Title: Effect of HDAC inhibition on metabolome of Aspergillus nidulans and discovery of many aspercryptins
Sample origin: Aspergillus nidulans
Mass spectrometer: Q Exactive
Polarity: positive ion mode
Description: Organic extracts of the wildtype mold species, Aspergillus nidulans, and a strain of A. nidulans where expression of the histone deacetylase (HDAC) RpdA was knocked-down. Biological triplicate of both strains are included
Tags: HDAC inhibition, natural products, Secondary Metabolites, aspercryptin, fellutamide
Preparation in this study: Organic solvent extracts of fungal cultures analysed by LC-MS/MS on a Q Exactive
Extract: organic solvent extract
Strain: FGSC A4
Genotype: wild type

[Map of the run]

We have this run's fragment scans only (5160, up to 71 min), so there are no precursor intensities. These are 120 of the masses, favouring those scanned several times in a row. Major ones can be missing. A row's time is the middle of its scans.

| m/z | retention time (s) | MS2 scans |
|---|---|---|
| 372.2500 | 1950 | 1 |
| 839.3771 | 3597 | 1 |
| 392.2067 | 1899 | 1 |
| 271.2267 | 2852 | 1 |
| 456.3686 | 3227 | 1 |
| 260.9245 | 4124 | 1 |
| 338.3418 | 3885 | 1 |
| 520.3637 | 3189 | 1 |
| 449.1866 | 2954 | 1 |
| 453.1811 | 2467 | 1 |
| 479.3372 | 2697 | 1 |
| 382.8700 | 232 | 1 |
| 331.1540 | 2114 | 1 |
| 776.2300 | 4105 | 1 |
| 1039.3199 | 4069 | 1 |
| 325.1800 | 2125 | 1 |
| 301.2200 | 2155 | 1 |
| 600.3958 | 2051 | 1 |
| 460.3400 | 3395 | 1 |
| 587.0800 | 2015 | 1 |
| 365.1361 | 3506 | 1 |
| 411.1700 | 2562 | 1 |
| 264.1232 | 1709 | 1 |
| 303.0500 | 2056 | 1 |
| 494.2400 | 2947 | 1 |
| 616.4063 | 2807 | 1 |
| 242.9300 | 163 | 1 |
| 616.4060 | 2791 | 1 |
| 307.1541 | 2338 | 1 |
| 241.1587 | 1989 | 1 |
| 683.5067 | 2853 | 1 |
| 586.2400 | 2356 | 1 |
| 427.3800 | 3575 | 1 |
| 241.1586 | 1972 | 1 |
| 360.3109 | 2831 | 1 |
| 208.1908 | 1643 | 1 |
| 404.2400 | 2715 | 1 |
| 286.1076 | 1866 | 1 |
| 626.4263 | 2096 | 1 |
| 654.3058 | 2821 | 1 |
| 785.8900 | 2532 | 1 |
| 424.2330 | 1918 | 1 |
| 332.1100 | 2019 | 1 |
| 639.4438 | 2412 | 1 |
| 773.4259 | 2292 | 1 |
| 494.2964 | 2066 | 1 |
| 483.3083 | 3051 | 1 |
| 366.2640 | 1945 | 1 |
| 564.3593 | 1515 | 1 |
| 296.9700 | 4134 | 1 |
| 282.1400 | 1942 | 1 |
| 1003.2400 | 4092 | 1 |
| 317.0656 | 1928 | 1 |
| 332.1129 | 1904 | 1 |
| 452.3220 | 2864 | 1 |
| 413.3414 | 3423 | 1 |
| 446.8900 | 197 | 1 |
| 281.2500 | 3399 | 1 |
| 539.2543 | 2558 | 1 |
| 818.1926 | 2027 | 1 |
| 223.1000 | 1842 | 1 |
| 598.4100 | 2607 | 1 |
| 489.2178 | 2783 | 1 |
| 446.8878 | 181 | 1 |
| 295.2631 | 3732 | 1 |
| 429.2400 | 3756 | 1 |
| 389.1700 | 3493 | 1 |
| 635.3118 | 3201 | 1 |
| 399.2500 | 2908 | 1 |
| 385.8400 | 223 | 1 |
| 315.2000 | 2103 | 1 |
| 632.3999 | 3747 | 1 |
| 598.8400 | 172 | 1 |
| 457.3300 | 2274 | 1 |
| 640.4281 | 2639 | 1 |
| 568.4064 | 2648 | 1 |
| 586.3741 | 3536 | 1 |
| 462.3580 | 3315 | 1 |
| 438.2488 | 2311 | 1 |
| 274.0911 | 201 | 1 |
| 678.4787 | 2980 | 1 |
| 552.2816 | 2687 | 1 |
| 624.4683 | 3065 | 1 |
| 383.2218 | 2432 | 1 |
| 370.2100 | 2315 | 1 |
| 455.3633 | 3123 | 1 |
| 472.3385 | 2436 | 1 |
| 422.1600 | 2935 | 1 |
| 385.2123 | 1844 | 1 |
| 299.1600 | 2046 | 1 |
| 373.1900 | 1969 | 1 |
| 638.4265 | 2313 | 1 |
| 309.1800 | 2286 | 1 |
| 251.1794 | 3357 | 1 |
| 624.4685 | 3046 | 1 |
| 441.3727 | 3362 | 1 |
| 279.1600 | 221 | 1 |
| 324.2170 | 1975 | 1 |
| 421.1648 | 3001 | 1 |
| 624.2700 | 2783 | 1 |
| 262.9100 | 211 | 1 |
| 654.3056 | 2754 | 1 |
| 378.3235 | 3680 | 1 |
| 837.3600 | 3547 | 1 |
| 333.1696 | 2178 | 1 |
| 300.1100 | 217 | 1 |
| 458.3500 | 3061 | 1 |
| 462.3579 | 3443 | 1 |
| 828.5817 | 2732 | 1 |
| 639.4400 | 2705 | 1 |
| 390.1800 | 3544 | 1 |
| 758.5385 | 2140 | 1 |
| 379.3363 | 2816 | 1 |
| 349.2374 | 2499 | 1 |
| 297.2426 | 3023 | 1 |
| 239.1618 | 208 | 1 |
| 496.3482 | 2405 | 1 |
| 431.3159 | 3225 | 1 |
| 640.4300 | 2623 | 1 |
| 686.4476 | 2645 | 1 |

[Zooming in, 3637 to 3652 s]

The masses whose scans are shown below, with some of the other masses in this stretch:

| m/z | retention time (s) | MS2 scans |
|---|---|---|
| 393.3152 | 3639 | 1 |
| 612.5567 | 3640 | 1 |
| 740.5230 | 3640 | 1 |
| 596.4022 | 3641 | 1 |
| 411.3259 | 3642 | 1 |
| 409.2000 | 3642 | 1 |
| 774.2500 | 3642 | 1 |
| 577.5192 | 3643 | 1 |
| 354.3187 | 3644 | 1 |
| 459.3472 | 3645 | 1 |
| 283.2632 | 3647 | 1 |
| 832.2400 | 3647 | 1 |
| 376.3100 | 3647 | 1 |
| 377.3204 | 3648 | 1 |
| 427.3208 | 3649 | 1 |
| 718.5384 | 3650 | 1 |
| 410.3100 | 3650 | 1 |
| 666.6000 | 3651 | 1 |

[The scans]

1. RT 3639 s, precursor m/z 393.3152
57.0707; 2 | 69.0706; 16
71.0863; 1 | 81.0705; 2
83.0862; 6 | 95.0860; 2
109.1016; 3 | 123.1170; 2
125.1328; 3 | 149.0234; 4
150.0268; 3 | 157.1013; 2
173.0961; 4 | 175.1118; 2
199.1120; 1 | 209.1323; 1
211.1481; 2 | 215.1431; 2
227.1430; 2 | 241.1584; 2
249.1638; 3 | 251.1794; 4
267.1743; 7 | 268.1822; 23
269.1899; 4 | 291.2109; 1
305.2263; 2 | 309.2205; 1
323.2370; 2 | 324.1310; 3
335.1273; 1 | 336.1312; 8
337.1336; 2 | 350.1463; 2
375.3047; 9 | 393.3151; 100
Ion formula C28H41O+; adduct and structure open. Confidence 0.99.
Assigned peaks: m/z 393.3151 C28H41O+ precursor | m/z 375.3047 C28H39+ loss of H2O | m/z 323.2370 C23H31O+ loss of C5H10 | m/z 305.2263 C23H29+ loss of C5H12O | m/z 291.2109 C22H27+ loss of C6H14O | m/z 269.1899 C19H25O+ loss of C9H16 | m/z 268.1822 C19H24O+• | m/z 267.1743 C19H23O+ loss of C9H18 | m/z 251.1794 C19H23+ loss of C9H18O | m/z 249.1638 C19H21+ loss of C9H20O | m/z 241.1584 C17H21O+ loss of C11H20 | m/z 227.1430 C16H19O+ loss of C12H22 | m/z 215.1431 C15H19O+ loss of C13H22 | m/z 211.1481 C16H19+ loss of C12H22O | m/z 209.1323 C16H17+ loss of C12H24O | m/z 199.1120 C14H15O+ loss of C14H26 | m/z 175.1118 C12H15O+ | m/z 173.0961 C12H13O+ | m/z 157.1013 C12H13+ | m/z 125.1328 C9H17+ | m/z 123.1170 C9H15+ | m/z 109.1016 C8H13+ | m/z 95.0860 C7H11+ | m/z 83.0862 C6H11+ | m/z 81.0705 C6H9+ | m/z 71.0863 C5H11+ | m/z 69.0706 C5H9+ | m/z 57.0707 C4H9+

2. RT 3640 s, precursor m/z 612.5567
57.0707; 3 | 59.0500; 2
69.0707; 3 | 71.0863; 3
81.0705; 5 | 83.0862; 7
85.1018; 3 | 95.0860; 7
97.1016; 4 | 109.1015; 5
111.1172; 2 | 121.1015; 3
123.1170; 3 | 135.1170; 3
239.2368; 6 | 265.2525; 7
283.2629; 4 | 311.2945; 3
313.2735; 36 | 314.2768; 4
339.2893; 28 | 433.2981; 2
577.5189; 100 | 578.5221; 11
DG 16:0_18:1, C37H70O5, [M+NH4]+; diacylglycerol by its class-specific fragments.
Assigned peaks: m/z 577.5189 C37H69O4+ loss of H2O + NH3 | m/z 339.2893 C21H39O3+ | m/z 313.2735 C19H37O3+ | m/z 265.2525 C18H33O+ | m/z 239.2368 C16H31O+ | m/z 109.1015 C8H13+ | m/z 95.0860 C7H11+ | m/z 83.0862 C6H11+ | m/z 81.0705 C6H9+

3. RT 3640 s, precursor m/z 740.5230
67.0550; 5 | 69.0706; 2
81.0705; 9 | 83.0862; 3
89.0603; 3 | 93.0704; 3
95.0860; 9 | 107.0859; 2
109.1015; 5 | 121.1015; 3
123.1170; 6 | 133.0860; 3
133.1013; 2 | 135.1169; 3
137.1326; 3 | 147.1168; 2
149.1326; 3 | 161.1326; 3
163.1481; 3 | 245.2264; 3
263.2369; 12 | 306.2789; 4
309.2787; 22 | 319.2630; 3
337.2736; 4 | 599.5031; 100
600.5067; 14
Fragments are those of a phosphatidylethanolamine. Mass fits PE 36:4, C41H74NO8P, as [M+H]+.
Assigned peaks: m/z 599.5031 C39H67O4+ loss of C2H8NO4P | m/z 309.2787 C20H37O2+ | m/z 263.2369 C18H31O+ | m/z 123.1170 C9H15+ | m/z 109.1015 C8H13+ | m/z 95.0860 C7H11+ | m/z 81.0705 C6H9+ | m/z 67.0550 C5H7+

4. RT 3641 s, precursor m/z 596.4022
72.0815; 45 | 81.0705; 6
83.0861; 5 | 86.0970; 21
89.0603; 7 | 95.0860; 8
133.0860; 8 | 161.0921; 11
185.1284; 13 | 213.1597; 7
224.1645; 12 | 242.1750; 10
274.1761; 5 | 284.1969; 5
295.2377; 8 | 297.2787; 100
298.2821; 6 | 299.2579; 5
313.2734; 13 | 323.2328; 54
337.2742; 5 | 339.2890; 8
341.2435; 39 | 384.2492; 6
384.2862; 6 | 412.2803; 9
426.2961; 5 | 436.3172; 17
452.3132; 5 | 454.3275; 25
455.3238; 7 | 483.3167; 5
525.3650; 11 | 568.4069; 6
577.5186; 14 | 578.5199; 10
C30H54N5O7+; most likely C30H53N5O7 as [M+H]+. No structure assigned. Confidence 0.94. Class: Peptidomimetics.
Assigned peaks: m/z 568.4069 C29H54N5O6+ loss of CO | m/z 525.3650 C27H49N4O6+ loss of C3H5NO | m/z 455.3238 C23H43N4O5+ loss of C7H11NO2 | m/z 454.3275 C24H44N3O5+ loss of C6H10N2O2 | m/z 452.3132 C24H42N3O5+ loss of C6H12N2O2 | m/z 436.3172 C24H42N3O4+ loss of C6H12N2O3 | m/z 426.2961 C22H40N3O5+ loss of C8H14N2O2 | m/z 412.2803 C21H38N3O5+ loss of C9H16N2O2 | m/z 384.2862 C20H38N3O4+ | m/z 384.2492 C19H34N3O5+ | m/z 341.2435 C18H33N2O4+ | m/z 337.2742 C21H37O3+ | m/z 297.2787 C19H37O2+ | m/z 284.1969 C14H26N3O3+ | m/z 274.1761 C12H24N3O4+ | m/z 242.1750 C13H24NO3+ | m/z 224.1645 C13H22NO2+ | m/z 213.1597 C11H21N2O2+ | m/z 185.1284 C9H17N2O2+ | m/z 161.0921 C6H13N2O3+ | m/z 95.0860 C7H11+ | m/z 86.0970 C5H12N+ | m/z 83.0861 C6H11+ | m/z 81.0705 C6H9+ | m/z 72.0815 C4H10N+

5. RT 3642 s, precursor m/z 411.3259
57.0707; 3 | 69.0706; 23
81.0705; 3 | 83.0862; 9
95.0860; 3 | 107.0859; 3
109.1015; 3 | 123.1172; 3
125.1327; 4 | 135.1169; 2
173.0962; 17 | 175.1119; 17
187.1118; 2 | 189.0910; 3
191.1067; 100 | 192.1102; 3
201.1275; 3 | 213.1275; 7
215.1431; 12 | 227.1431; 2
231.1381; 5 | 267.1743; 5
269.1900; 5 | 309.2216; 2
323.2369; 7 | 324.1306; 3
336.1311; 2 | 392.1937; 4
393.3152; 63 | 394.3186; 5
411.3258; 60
C28H43O2+; most likely C28H42O2 as [M+H]+. No structure assigned. Confidence 0.87.
Structure candidates, most likely first: CC(C)C(C)C=CC(C)C1CCC2C3=C(CCC21C)C1(C)CCC(O)CC1=CC3=O as [M+H]+ 44% | Ergosterol peroxide, CC(C)C(C)C=CC(C)C1CCC2C1(C)CCC1C23C=CC2(CC(O)CCC12C)OO3 as [M+H-H2O]+ 4% | not listed 52%
Assigned peaks: m/z 411.3258 C28H43O2+ precursor | m/z 393.3152 C28H41O+ loss of H2O | m/z 323.2369 C23H31O+ loss of C5H12O | m/z 269.1900 C19H25O+ loss of C9H18O | m/z 267.1743 C19H23O+ loss of C9H20O | m/z 231.1381 C15H19O2+ loss of C13H24 | m/z 215.1431 C15H19O+ loss of C13H24O | m/z 213.1275 C15H17O+ loss of C13H26O | m/z 191.1067 C12H15O2+ | m/z 175.1119 C12H15O+ | m/z 173.0962 C12H13O+ | m/z 125.1327 C9H17+ | m/z 83.0862 C6H11+ | m/z 69.0706 C5H9+

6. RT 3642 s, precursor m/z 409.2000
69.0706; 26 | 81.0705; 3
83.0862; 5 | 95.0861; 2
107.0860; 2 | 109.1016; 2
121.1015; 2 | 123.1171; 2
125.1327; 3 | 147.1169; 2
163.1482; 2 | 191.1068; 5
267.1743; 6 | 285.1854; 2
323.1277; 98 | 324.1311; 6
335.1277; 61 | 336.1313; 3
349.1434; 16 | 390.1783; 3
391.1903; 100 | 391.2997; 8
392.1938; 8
C25H29O5+; most likely C25H28O5 as [M+H]+. No structure assigned. Confidence 0.95.
Structure candidates for C25H28O5 [M+H]+, most likely first: C=C(C)C1COc2c(C)cc3oc4c(CCC(C)C)ccc(O)c4c(=O)c3c2C1O (in silico) 7% | Emericellin, CC(C)=CCOc1c(C)cc2oc3c(CC=C(C)C)ccc(O)c3c(=O)c2c1CO 5% | not listed 88%
Assigned peaks: m/z 391.1903 C25H27O4+ loss of H2O | m/z 349.1434 C22H21O4+ loss of C3H8O | m/z 335.1277 C21H19O4+ loss of C4H10O | m/z 323.1277 C20H19O4+ loss of C5H10O | m/z 267.1743 C19H23O+ loss of C6H6O4 | m/z 191.1068 C12H15O2+ | m/z 83.0862 C6H11+ | m/z 69.0706 C5H9+

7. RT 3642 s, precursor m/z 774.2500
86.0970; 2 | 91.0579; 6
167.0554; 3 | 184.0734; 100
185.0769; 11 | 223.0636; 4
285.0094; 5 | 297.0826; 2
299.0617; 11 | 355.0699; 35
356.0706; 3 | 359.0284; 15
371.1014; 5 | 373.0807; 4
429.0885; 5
Reads as siloxane background ion. Confidence 0.95.

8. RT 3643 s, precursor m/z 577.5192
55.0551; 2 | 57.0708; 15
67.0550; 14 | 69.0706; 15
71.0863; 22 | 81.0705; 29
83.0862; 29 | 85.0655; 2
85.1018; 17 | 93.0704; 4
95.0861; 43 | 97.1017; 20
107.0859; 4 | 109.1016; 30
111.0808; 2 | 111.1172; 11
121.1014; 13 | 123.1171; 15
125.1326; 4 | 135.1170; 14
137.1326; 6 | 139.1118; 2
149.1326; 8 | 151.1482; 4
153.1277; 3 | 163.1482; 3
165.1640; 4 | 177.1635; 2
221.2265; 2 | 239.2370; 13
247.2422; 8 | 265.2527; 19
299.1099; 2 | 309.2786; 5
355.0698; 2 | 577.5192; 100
Ion formula C37H69O4+; adduct and structure open. Confidence 1.00.
Assigned peaks: m/z 577.5192 C37H69O4+ precursor | m/z 309.2786 C20H37O2+ | m/z 265.2527 C18H33O+ | m/z 247.2422 C18H31+ | m/z 239.2370 C16H31O+ | m/z 221.2265 C16H29+ | m/z 177.1635 C13H21+ | m/z 165.1640 C12H21+ | m/z 163.1482 C12H19+ | m/z 153.1277 C10H17O+ | m/z 151.1482 C11H19+ | m/z 149.1326 C11H17+ | m/z 139.1118 C9H15O+ | m/z 137.1326 C10H17+ | m/z 135.1170 C10H15+ | m/z 125.1326 C9H17+ | m/z 123.1171 C9H15+ | m/z 121.1014 C9H13+ | m/z 111.1172 C8H15+ | m/z 111.0808 C7H11O+ | m/z 109.1016 C8H13+ | m/z 107.0859 C8H11+ | m/z 97.1017 C7H13+ | m/z 95.0861 C7H11+ | m/z 93.0704 C7H9+ | m/z 85.1018 C6H13+ | m/z 85.0655 C5H9O+ | m/z 83.0862 C6H11+ | m/z 81.0705 C6H9+ | m/z 71.0863 C5H11+ | m/z 69.0706 C5H9+ | m/z 67.0550 C5H7+ | m/z 57.0708 C4H9+ | m/z 55.0551 C4H7+

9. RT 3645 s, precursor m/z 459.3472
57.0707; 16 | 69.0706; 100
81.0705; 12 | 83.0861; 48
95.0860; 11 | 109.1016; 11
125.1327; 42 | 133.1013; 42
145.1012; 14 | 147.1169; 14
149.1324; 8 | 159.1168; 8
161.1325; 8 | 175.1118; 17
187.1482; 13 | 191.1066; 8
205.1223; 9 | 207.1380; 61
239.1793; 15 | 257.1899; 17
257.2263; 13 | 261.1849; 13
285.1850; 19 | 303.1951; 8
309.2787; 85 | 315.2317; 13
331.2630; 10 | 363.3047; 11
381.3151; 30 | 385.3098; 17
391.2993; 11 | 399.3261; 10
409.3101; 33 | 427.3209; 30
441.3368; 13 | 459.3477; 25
Ion formula C29H47O4+; adduct and structure open. Confidence 0.99.
Assigned peaks: m/z 459.3477 C29H47O4+ precursor | m/z 441.3368 C29H45O3+ loss of H2O | m/z 427.3209 C28H43O3+ loss of CH4O | m/z 409.3101 C28H41O2+ | m/z 399.3261 C27H43O2+ loss of C2H4O2 | m/z 391.2993 C28H39O+ | m/z 385.3098 C26H41O2+ loss of C3H6O2 | m/z 381.3151 C27H41O+ loss of C2H6O3 | m/z 363.3047 C27H39+ | m/z 331.2630 C22H35O2+ loss of C7H12O2 | m/z 315.2317 C21H31O2+ loss of C8H16O2 | m/z 309.2787 C20H37O2+ loss of C9H10O2 | m/z 303.1951 C19H27O3+ loss of C10H20O | m/z 285.1850 C19H25O2+ loss of C10H22O2 | m/z 261.1849 C17H25O2+ loss of C12H22O2 | m/z 257.2263 C19H29+ | m/z 257.1899 C18H25O+ | m/z 239.1793 C18H23+ | m/z 207.1380 C13H19O2+ | m/z 205.1223 C13H17O2+ | m/z 191.1066 C12H15O2+ | m/z 187.1482 C14H19+ | m/z 175.1118 C12H15O+ | m/z 161.1325 C12H17+ | m/z 159.1168 C12H15+ | m/z 149.1324 C11H17+ | m/z 147.1169 C11H15+ | m/z 145.1012 C11H13+ | m/z 133.1013 C10H13+ | m/z 125.1327 C9H17+ | m/z 109.1016 C8H13+ | m/z 95.0860 C7H11+ | m/z 83.0861 C6H11+ | m/z 81.0705 C6H9+ | m/z 69.0706 C5H9+ | m/z 57.0707 C4H9+

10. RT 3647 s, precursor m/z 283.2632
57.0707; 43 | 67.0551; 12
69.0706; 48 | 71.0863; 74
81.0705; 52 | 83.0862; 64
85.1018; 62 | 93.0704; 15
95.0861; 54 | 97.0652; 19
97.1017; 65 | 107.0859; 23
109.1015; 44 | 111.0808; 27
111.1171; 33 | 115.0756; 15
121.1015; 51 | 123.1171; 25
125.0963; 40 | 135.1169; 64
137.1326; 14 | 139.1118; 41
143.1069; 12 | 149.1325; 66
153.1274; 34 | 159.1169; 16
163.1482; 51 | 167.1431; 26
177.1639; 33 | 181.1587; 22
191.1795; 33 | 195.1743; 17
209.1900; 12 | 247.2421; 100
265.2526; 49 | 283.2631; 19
Ion formula C18H35O2+; adduct and structure open. Confidence 1.00.
Assigned peaks: m/z 283.2631 C18H35O2+ precursor | m/z 265.2526 C18H33O+ loss of H2O | m/z 247.2421 C18H31+ loss of 2 H2O | m/z 209.1900 C14H25O+ loss of C4H10O | m/z 195.1743 C13H23O+ loss of C5H12O | m/z 181.1587 C12H21O+ loss of C6H14O | m/z 167.1431 C11H19O+ loss of C7H16O | m/z 153.1274 C10H17O+ loss of C8H18O | m/z 149.1325 C11H17+ | m/z 143.1069 C8H15O2+ loss of C10H20 | m/z 139.1118 C9H15O+ loss of C9H20O | m/z 137.1326 C10H17+ loss of C8H18O2 | m/z 135.1169 C10H15+ | m/z 125.0963 C8H13O+ loss of C10H22O | m/z 123.1171 C9H15+ loss of C9H20O2 | m/z 121.1015 C9H13+ | m/z 115.0756 C6H11O2+ loss of C12H24 | m/z 111.1171 C8H15+ loss of C10H20O2 | m/z 111.0808 C7H11O+ loss of C11H24O | m/z 109.1015 C8H13+ loss of C10H22O2 | m/z 107.0859 C8H11+ | m/z 97.1017 C7H13+ loss of C11H22O2 | m/z 97.0652 C6H9O+ loss of C12H26O | m/z 95.0861 C7H11+ loss of C11H24O2 | m/z 93.0704 C7H9+ | m/z 85.1018 C6H13+ loss of C12H22O2 | m/z 83.0862 C6H11+ | m/z 81.0705 C6H9+ | m/z 71.0863 C5H11+ | m/z 69.0706 C5H9+ | m/z 67.0551 C5H7+ | m/z 57.0707 C4H9+

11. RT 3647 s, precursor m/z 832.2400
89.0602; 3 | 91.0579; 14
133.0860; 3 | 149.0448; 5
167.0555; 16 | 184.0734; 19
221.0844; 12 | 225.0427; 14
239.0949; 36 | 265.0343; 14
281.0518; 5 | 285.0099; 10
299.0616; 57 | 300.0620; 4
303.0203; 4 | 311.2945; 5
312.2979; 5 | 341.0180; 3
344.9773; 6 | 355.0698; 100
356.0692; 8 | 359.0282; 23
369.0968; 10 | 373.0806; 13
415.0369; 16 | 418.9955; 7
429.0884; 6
Reads as siloxane background ion. Confidence 0.95.

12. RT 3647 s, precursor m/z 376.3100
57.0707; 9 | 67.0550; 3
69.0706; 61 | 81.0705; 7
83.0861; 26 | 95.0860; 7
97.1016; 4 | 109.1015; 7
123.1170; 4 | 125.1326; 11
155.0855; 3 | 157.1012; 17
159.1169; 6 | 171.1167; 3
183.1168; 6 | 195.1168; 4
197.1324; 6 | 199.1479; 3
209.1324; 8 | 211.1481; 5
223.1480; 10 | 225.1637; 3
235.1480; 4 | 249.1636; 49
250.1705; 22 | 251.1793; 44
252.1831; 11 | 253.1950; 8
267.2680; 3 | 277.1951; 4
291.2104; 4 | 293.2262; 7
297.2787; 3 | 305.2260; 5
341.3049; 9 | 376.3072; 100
By mass alone: 171.1167 C13H15+, 159.1169 C12H15+, 157.1012 C12H13+, 125.1326 C9H17+, 123.1170 C9H15+, 109.1015 C8H13+, 97.1016 C7H13+, 95.0860 C7H11+, 83.0861 C6H11+, 81.0705 C6H9+, 69.0706 C5H9+, 57.0707 C4H9+. No confident formula. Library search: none.

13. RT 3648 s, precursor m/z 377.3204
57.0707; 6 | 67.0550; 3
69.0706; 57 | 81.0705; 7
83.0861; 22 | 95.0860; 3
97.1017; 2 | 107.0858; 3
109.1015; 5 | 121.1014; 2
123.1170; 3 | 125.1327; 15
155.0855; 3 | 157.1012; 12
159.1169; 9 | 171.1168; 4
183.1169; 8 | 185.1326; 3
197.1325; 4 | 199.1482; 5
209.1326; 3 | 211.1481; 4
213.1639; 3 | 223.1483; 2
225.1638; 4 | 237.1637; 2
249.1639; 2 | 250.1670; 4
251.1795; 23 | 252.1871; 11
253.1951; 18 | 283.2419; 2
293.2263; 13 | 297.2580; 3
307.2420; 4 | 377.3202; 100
Ion formula C28H41+; adduct and structure open. Confidence 1.00. Class: Steroids and steroid derivatives.
Assigned peaks: m/z 377.3202 C28H41+ precursor | m/z 307.2420 C23H31+ loss of C5H10 | m/z 297.2580 C22H33+ loss of C6H8 | m/z 293.2263 C22H29+ loss of C6H12 | m/z 283.2419 C21H31+ loss of C7H10 | m/z 253.1951 C19H25+ loss of C9H16 | m/z 252.1871 C19H24+• | m/z 251.1795 C19H23+ loss of C9H18 | m/z 225.1638 C17H21+ loss of C11H20 | m/z 213.1639 C16H21+ loss of C12H20 | m/z 211.1481 C16H19+ loss of C12H22 | m/z 209.1326 C16H17+ loss of C12H24 | m/z 199.1482 C15H19+ loss of C13H22 | m/z 197.1325 C15H17+ loss of C13H24 | m/z 185.1326 C14H17+ loss of C14H24 | m/z 183.1169 C14H15+ loss of C14H26 | m/z 171.1168 C13H15+ | m/z 159.1169 C12H15+ | m/z 157.1012 C12H13+ | m/z 155.0855 C12H11+ | m/z 125.1327 C9H17+ | m/z 123.1170 C9H15+ | m/z 109.1015 C8H13+ | m/z 107.0858 C8H11+ | m/z 95.0860 C7H11+ | m/z 83.0861 C6H11+ | m/z 81.0705 C6H9+ | m/z 69.0706 C5H9+ | m/z 67.0550 C5H7+ | m/z 57.0707 C4H9+

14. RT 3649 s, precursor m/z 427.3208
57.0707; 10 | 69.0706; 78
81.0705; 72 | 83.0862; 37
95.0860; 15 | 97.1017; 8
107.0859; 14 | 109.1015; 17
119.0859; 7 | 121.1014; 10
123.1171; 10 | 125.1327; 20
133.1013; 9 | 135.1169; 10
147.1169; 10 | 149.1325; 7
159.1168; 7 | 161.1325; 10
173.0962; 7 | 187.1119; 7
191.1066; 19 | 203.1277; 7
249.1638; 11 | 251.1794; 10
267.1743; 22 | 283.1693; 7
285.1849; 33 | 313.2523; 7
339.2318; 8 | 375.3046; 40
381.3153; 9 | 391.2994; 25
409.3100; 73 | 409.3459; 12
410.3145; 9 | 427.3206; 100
Ion formula C28H43O3+; adduct and structure open. Confidence 1.00. Class: Steroids and steroid derivatives.
Assigned peaks: m/z 427.3206 C28H43O3+ precursor | m/z 409.3100 C28H41O2+ loss of H2O | m/z 391.2994 C28H39O+ loss of 2 H2O | m/z 381.3153 C27H41O+ loss of CH2O2 | m/z 339.2318 C23H31O2+ loss of C5H12O | m/z 313.2523 C22H33O+ loss of C6H10O2 | m/z 285.1849 C19H25O2+ loss of C9H18O | m/z 283.1693 C19H23O2+ loss of C9H20O | m/z 267.1743 C19H23O+ loss of C9H20O2 | m/z 251.1794 C19H23+ loss of C9H20O3 | m/z 191.1066 C12H15O2+ | m/z 187.1119 C13H15O+ | m/z 173.0962 C12H13O+ | m/z 161.1325 C12H17+ | m/z 159.1168 C12H15+ | m/z 149.1325 C11H17+ | m/z 147.1169 C11H15+ | m/z 135.1169 C10H15+ | m/z 133.1013 C10H13+ | m/z 125.1327 C9H17+ | m/z 123.1171 C9H15+ | m/z 121.1014 C9H13+ | m/z 119.0859 C9H11+ | m/z 109.1015 C8H13+ | m/z 107.0859 C8H11+ | m/z 97.1017 C7H13+ | m/z 95.0860 C7H11+ | m/z 83.0862 C6H11+ | m/z 81.0705 C6H9+ | m/z 69.0706 C5H9+ | m/z 57.0707 C4H9+

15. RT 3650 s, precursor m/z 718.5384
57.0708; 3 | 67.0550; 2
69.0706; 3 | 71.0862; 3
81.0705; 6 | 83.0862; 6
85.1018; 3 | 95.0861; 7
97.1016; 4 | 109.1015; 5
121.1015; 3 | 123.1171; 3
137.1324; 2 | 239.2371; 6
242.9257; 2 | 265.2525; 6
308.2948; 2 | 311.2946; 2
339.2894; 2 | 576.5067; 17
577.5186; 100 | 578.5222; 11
Lipid: PE 34:1 (C39H76NO8P, [M+H]+). Sum composition; the individual chains are not resolved.
Assigned peaks: m/z 577.5186 C37H69O4+ loss of C2H8NO4P | m/z 265.2525 C18H33O+ | m/z 239.2371 C16H31O+ | m/z 109.1015 C8H13+ | m/z 97.1016 C7H13+ | m/z 95.0861 C7H11+ | m/z 83.0862 C6H11+ | m/z 81.0705 C6H9+

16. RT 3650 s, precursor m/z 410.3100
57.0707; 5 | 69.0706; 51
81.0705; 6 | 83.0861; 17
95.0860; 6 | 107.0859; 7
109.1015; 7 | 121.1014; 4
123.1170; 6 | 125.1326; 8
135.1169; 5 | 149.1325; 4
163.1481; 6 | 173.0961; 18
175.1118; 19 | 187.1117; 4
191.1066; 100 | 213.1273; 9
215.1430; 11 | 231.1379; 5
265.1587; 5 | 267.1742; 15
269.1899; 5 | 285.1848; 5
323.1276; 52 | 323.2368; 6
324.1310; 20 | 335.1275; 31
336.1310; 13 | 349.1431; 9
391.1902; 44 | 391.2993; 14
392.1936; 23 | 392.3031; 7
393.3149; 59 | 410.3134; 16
By mass alone: 163.1481 C12H19+, 125.1326 C9H17+, 123.1170 C9H15+, 109.1015 C8H13+, 107.0859 C8H11+, 95.0860 C7H11+, 83.0861 C6H11+, 81.0705 C6H9+, 69.0706 C5H9+, 57.0707 C4H9+. No confident formula. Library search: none.

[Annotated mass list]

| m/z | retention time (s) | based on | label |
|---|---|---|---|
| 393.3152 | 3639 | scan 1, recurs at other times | C28H41O+ (perhaps background, or a peak's tail) |
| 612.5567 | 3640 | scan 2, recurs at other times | DG 16:0_18:1, C37H70O5 [M+NH4]+ (perhaps background, or a peak's tail) |
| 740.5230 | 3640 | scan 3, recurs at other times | PE 36:4, C41H74NO8P [M+H]+ (perhaps background, or a peak's tail) |
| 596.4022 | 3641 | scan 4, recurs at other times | probably C30H53N5O7 [M+H]+ (perhaps background, or a peak's tail) |
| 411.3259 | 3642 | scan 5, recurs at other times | probably C28H42O2 [M+H]+ (perhaps background, or a peak's tail) |
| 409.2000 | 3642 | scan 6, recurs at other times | probably C25H28O5 [M+H]+ (perhaps background, or a peak's tail) |
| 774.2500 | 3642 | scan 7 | probably a siloxane background ion |
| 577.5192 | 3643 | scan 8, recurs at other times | C37H69O4+ (perhaps background, or a peak's tail) |
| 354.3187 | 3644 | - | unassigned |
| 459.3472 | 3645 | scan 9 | C29H47O4+ |
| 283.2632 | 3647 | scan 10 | C18H35O2+ |
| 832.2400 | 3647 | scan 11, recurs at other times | probably a siloxane background ion (perhaps background, or a peak's tail) |
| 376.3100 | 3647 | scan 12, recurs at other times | unassigned (perhaps background, or a peak's tail) |
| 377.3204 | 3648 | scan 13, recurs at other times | C28H41+ (perhaps background, or a peak's tail) |
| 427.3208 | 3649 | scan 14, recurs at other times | C28H43O3+ (perhaps background, or a peak's tail) |
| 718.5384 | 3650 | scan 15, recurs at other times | PE 34:1, C39H76NO8P [M+H]+ (perhaps background, or a peak's tail) |
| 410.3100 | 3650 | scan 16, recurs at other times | unassigned (perhaps background, or a peak's tail) |
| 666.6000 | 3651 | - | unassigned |